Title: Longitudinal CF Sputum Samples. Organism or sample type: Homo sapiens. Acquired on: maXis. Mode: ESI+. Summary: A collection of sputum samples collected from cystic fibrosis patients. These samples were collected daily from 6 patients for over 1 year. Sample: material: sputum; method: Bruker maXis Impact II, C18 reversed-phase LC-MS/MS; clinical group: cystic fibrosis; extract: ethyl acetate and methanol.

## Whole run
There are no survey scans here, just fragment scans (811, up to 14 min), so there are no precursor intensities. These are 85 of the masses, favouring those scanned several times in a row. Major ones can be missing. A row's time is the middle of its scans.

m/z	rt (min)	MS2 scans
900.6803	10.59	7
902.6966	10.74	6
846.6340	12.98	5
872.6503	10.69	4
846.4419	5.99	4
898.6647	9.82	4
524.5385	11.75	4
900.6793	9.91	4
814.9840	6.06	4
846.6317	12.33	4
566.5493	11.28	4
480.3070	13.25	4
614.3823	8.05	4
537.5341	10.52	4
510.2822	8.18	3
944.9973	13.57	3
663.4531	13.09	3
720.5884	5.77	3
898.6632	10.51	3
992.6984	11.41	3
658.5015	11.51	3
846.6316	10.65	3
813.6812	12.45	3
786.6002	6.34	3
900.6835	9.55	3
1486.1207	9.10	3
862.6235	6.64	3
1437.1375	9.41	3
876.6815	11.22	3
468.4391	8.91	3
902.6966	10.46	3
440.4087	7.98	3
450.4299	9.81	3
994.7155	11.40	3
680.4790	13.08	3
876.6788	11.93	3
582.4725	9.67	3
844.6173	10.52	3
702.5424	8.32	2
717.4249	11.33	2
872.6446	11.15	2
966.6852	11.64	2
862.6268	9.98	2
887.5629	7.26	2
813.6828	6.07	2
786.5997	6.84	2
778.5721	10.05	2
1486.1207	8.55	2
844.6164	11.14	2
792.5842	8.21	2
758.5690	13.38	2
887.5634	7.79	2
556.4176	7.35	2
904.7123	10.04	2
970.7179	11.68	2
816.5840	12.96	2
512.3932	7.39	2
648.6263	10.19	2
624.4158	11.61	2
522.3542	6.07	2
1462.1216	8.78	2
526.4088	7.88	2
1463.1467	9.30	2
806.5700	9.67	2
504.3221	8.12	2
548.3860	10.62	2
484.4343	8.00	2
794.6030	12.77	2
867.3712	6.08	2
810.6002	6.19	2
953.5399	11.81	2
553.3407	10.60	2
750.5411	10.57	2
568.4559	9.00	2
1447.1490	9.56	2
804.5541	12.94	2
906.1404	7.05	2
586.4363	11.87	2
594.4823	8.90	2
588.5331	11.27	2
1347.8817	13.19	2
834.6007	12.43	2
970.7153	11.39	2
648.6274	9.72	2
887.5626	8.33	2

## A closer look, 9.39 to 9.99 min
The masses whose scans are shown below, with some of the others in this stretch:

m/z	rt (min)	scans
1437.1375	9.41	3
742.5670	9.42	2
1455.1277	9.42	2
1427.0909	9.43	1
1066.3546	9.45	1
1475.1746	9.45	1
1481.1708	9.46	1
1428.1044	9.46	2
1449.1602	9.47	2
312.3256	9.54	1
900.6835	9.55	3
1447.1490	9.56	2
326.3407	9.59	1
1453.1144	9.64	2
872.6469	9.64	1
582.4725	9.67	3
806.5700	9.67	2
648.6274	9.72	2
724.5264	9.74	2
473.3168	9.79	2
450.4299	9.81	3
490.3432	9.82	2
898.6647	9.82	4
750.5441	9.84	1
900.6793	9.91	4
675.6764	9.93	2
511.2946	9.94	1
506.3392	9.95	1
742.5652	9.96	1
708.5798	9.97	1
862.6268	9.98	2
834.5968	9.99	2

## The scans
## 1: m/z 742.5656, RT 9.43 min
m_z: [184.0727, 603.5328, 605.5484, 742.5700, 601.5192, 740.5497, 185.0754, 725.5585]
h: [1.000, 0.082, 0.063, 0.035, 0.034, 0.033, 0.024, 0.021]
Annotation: Ion C42H81NO7P+, likely [M+H]+ of C42H80NO7P; structure open. Confidence 0.94. Class: Glycerophospholipids.

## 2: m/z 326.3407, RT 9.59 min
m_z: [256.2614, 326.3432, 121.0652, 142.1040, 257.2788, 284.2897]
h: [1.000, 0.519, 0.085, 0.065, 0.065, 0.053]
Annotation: Likely amylamine-C16:0, CCCCCCCCCCCCCCCC(=O)NCCCCC or a close isomer (C21H43NO, [M+H]+). Confidence 0.82.
Structure candidates for C21H43NO [M+H]+, most likely first:
  amylamine-C16:0, CCCCCCCCCCCCCCCC(=O)NCCCCC (0.08)
  N-pentan-3-ylhexadecanamide, CCCCCCCCCCCCCCCC(=O)NC(CC)CC (0.05)
  N-(3-methylbutan-2-yl)hexadecanamide, CCCCCCCCCCCCCCCC(=O)NC(C)C(C)C (0.04)
  none of these (0.83)

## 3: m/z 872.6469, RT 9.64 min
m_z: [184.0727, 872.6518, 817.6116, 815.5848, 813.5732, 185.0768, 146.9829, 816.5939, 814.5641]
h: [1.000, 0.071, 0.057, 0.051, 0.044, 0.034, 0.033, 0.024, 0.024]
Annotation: Ion formula probably C52H91NO7P+. This scan alone may not settle the call. Confidence 0.71.

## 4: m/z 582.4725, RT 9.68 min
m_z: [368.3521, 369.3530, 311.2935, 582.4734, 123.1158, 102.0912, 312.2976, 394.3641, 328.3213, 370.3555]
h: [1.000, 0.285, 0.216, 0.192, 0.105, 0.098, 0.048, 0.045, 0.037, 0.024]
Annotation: Composition C34H64NO6+; not identified further. This scan alone may not settle the call. Confidence 0.91.

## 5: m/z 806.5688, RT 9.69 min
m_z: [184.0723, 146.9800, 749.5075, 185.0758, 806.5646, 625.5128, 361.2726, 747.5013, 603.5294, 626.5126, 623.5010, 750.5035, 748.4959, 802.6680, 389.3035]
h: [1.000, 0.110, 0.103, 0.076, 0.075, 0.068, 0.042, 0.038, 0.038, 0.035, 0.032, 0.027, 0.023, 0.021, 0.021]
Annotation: Ion C46H81NO8P+, likely [M+H]+ of C46H80NO8P; structure open. Confidence 0.93. Class: Glycerophospholipids.

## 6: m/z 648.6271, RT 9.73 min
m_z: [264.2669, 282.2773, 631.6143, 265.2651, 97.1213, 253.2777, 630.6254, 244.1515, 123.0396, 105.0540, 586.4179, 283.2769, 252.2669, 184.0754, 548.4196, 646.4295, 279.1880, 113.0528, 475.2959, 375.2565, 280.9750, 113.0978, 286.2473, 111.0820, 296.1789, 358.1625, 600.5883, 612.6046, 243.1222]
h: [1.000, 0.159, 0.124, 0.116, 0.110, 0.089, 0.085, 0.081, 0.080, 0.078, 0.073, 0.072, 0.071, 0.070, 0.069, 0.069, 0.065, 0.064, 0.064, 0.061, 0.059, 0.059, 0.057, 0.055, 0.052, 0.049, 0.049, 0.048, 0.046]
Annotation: Fragments: 282.2773 C18H36NO+, 264.2669 C18H34N+. Fragments are those of a ceramide. Mass fits Cer 18:1;O2/24:1, C42H81NO3, as [M+H]+. Double-bond positions are not determined.

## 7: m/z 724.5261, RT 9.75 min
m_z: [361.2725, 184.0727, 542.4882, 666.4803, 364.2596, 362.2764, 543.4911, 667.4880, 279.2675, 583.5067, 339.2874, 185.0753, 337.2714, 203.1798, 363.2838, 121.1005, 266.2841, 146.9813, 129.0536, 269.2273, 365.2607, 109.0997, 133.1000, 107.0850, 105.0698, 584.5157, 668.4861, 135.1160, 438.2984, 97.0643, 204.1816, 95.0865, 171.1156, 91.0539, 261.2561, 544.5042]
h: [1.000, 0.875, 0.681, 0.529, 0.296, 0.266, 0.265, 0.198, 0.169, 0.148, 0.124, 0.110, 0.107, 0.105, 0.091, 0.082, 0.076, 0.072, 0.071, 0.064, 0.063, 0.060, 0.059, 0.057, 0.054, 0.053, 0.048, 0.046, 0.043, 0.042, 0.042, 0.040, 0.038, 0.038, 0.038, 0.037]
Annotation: Composition C41H75NO7P+; not identified further. Confidence 0.99. Class: Glycerophospholipids.

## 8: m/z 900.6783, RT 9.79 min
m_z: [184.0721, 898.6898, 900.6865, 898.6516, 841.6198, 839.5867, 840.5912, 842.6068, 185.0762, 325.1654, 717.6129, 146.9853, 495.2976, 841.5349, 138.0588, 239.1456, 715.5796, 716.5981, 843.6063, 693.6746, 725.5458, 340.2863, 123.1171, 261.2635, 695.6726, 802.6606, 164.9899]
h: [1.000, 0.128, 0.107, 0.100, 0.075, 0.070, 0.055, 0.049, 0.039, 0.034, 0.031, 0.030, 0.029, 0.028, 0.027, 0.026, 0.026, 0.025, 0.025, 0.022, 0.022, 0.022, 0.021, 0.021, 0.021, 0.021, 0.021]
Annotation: Ion formula probably C54H95NO7P+. This scan alone may not settle the call. Confidence 0.72.

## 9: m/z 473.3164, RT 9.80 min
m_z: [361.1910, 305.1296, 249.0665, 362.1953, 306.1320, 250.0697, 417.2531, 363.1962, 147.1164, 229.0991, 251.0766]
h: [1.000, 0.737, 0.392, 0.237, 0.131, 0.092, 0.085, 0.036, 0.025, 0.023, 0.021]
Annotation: Assigned product ions: 361.1910 C21H30O3P+, 305.1296 C17H22O3P+, 249.0665 C13H14O3P+. Ion C29H46O3P+, likely [M+H]+ of C29H45O3P; structure open. Confidence 0.94.
Structure candidates for C29H45O3P [M+H]+, most likely first:
  CC(C)(C)c1ccc(OP(C)(=O)Oc2ccc(C(C)(C)C)cc2C(C)(C)C)c(C(C)(C)C)c1 (0.25)
  bis(2,4-ditert-butylphenyl) methyl phosphite, COP(Oc1ccc(C(C)(C)C)cc1C(C)(C)C)Oc1ccc(C(C)(C)C)cc1C(C)(C)C (0.14)
  Cc1cc(C(C)(C)C)c(OP(O)Oc2ccc(C(C)(C)C)cc2C(C)(C)C)c(C(C)(C)C)c1 (0.11)
  none of these (0.50)

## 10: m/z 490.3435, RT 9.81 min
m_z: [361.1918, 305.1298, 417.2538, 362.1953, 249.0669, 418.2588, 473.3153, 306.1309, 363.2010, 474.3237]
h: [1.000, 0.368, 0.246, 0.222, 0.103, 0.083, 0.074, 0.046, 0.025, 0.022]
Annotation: Appears at about the same time as scan 9, and together they fit one molecule, C29H45O3P, as [M+H]+ there and [M+NH4]+ here. That would make the ion C29H49NO3P+.
Structure candidates for C29H45O3P [M+NH4]+, most likely first:
  bis(2,4-ditert-butylphenyl) methyl phosphite, COP(Oc1ccc(C(C)(C)C)cc1C(C)(C)C)Oc1ccc(C(C)(C)C)cc1C(C)(C)C (0.29)
  CC(C)(C)c1ccc(OP(C)(=O)Oc2ccc(C(C)(C)C)cc2C(C)(C)C)c(C(C)(C)C)c1 (0.08)
  none of these (0.63)

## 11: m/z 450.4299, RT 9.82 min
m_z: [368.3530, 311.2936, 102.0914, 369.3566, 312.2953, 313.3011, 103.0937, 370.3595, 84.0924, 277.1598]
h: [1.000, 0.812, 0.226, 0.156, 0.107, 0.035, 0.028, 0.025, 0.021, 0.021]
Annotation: Assigned product ions: 368.3530 C23H46NO2+, 311.2936 C20H39O2+, 102.0914 C5H12NO+. Composition C29H56NO2+; not identified further. Confidence 0.97.

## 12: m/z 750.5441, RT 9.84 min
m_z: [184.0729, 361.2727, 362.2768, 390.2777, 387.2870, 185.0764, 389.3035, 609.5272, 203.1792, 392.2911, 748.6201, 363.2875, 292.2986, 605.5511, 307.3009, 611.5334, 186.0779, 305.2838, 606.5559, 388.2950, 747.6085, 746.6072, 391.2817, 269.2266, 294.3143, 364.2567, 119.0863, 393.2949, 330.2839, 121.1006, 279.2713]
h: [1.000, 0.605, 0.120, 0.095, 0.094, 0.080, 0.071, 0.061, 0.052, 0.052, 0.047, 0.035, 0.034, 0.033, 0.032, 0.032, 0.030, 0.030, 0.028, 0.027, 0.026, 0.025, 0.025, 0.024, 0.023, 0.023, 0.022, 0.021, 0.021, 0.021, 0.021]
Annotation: Composition C43H77NO7P+; not identified further. Confidence 0.96. Class: Glycerophospholipids.

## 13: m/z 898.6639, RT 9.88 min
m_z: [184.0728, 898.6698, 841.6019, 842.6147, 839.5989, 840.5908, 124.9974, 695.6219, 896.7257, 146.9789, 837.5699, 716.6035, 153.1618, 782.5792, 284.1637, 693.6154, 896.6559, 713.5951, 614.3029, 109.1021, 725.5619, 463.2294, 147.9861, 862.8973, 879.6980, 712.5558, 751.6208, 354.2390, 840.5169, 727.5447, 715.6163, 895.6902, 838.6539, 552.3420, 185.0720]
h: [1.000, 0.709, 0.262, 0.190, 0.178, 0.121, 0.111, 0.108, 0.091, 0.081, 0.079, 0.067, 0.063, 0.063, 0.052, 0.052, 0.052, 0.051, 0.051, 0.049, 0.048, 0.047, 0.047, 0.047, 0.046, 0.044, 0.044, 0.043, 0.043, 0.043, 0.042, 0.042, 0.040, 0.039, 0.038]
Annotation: A weak lead: PC 46:7, C54H94NO8P, [M+H-H2O]+. This scan alone may not settle the call. Confidence 0.69.

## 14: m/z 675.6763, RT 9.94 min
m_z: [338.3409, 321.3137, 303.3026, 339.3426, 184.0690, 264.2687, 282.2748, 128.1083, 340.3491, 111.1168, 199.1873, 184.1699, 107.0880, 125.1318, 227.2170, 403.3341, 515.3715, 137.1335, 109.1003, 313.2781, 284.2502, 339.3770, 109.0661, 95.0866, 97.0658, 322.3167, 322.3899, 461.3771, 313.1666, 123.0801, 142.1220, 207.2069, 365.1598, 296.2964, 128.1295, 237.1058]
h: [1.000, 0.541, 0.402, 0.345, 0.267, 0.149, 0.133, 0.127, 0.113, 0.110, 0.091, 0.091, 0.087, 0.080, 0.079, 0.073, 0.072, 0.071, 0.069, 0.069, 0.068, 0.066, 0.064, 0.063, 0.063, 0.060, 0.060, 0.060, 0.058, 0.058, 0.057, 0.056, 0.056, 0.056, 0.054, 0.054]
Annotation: Composition C44H87N2O2+; not identified further. This scan alone may not settle the call. Confidence 0.95.

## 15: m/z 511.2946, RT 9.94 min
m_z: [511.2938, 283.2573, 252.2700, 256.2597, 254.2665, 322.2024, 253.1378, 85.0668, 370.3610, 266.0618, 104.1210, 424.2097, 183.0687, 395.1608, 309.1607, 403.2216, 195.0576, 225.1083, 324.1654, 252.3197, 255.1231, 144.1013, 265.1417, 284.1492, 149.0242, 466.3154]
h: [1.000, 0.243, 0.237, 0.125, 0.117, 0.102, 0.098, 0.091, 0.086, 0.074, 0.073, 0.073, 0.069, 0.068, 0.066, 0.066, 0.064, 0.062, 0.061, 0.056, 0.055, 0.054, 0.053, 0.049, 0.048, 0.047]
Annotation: Ion formula probably C29H45NaO4P+. Another ion of the same compound would help confirm this.

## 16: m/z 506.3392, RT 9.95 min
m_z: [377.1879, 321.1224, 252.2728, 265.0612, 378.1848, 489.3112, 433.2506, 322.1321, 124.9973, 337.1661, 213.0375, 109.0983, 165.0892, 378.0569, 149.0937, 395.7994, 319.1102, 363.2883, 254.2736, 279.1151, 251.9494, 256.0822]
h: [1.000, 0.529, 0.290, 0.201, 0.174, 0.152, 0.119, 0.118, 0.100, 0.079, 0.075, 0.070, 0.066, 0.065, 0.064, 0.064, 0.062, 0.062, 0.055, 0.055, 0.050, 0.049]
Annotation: Neutral losses: NH3 to 489.3112. [M+NH4]+ of C29H45O4P; best candidate, uncertain: bis(2,4-ditert-butylphenyl) methyl phosphate, COP(=O)(Oc1ccc(C(C)(C)C)cc1C(C)(C)C)Oc1ccc(C(C)(C)C)cc1C(C)(C)C. Confidence 0.58.
Structure candidates for C29H45O4P [M+NH4]+, most likely first:
  bis(2,4-ditert-butylphenyl) methyl phosphate, COP(=O)(Oc1ccc(C(C)(C)C)cc1C(C)(C)C)Oc1ccc(C(C)(C)C)cc1C(C)(C)C (0.58)
  none of these (0.42)

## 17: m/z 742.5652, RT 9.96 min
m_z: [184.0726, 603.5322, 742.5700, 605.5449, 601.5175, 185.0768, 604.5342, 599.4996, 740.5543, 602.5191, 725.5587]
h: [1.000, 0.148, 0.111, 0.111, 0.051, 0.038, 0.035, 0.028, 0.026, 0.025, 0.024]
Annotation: Assigned ions: 603.5322 C39H71O4+, 601.5175 C39H69O4+. Ion C42H81NO7P+, likely [M+H]+ of C42H80NO7P; structure open. Confidence 0.93. Class: Glycerophospholipids.

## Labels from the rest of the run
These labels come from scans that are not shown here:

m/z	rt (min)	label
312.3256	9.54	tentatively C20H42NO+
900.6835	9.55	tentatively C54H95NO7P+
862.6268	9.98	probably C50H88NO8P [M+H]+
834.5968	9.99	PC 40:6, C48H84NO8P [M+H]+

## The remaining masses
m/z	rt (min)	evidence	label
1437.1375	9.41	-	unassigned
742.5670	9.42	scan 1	probably C42H80NO7P [M+H]+
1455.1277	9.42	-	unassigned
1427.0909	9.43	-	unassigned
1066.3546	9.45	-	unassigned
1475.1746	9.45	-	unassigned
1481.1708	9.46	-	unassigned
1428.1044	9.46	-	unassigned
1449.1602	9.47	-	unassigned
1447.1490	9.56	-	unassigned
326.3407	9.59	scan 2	likely amylamine-C16:0 or an isomer, C21H43NO [M+H]+, usually a lab contaminant
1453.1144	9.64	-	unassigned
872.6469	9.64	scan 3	tentatively C52H91NO7P+
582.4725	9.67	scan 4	probably C34H64NO6+
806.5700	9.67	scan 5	probably C46H80NO8P [M+H]+
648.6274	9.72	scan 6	Cer 18:1;O2/24:1, C42H81NO3 [M+H]+
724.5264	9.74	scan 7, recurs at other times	C41H75NO7P+ (perhaps background, or a peak's tail)
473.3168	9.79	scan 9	probably C29H45O3P [M+H]+
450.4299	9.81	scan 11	C29H56NO2+
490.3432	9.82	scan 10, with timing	probably [M+NH4]+ of the molecule that gives 473.3168 (C29H45O3P)
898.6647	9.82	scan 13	tentatively PC 46:7, C54H94NO8P [M+H-H2O]+
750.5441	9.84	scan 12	C43H77NO7P+
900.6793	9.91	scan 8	tentatively C54H95NO7P+
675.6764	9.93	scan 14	probably C44H87N2O2+
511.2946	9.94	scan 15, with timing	probably [M+Na]+ of the molecule that gives 506.3392 (tentatively bis(2,4-ditert-butylphenyl) methyl phosphate), usually a lab contaminant
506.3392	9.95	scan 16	tentatively bis(2,4-ditert-butylphenyl) methyl phosphate, C29H45O4P [M+NH4]+, usually a lab contaminant
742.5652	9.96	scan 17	probably C42H80NO7P [M+H]+
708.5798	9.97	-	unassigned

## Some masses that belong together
- At 9.79 min, 2 masses probably come from one molecule, C29H45O3P: 473.3168 [M+H]+ and 490.3432 [M+NH4]+.
- At 9.95 min, 2 masses probably come from one molecule, tentatively bis(2,4-ditert-butylphenyl) methyl phosphate (C29H45O4P), usually a lab contaminant: 506.3392 [M+NH4]+ and 511.2946 [M+Na]+.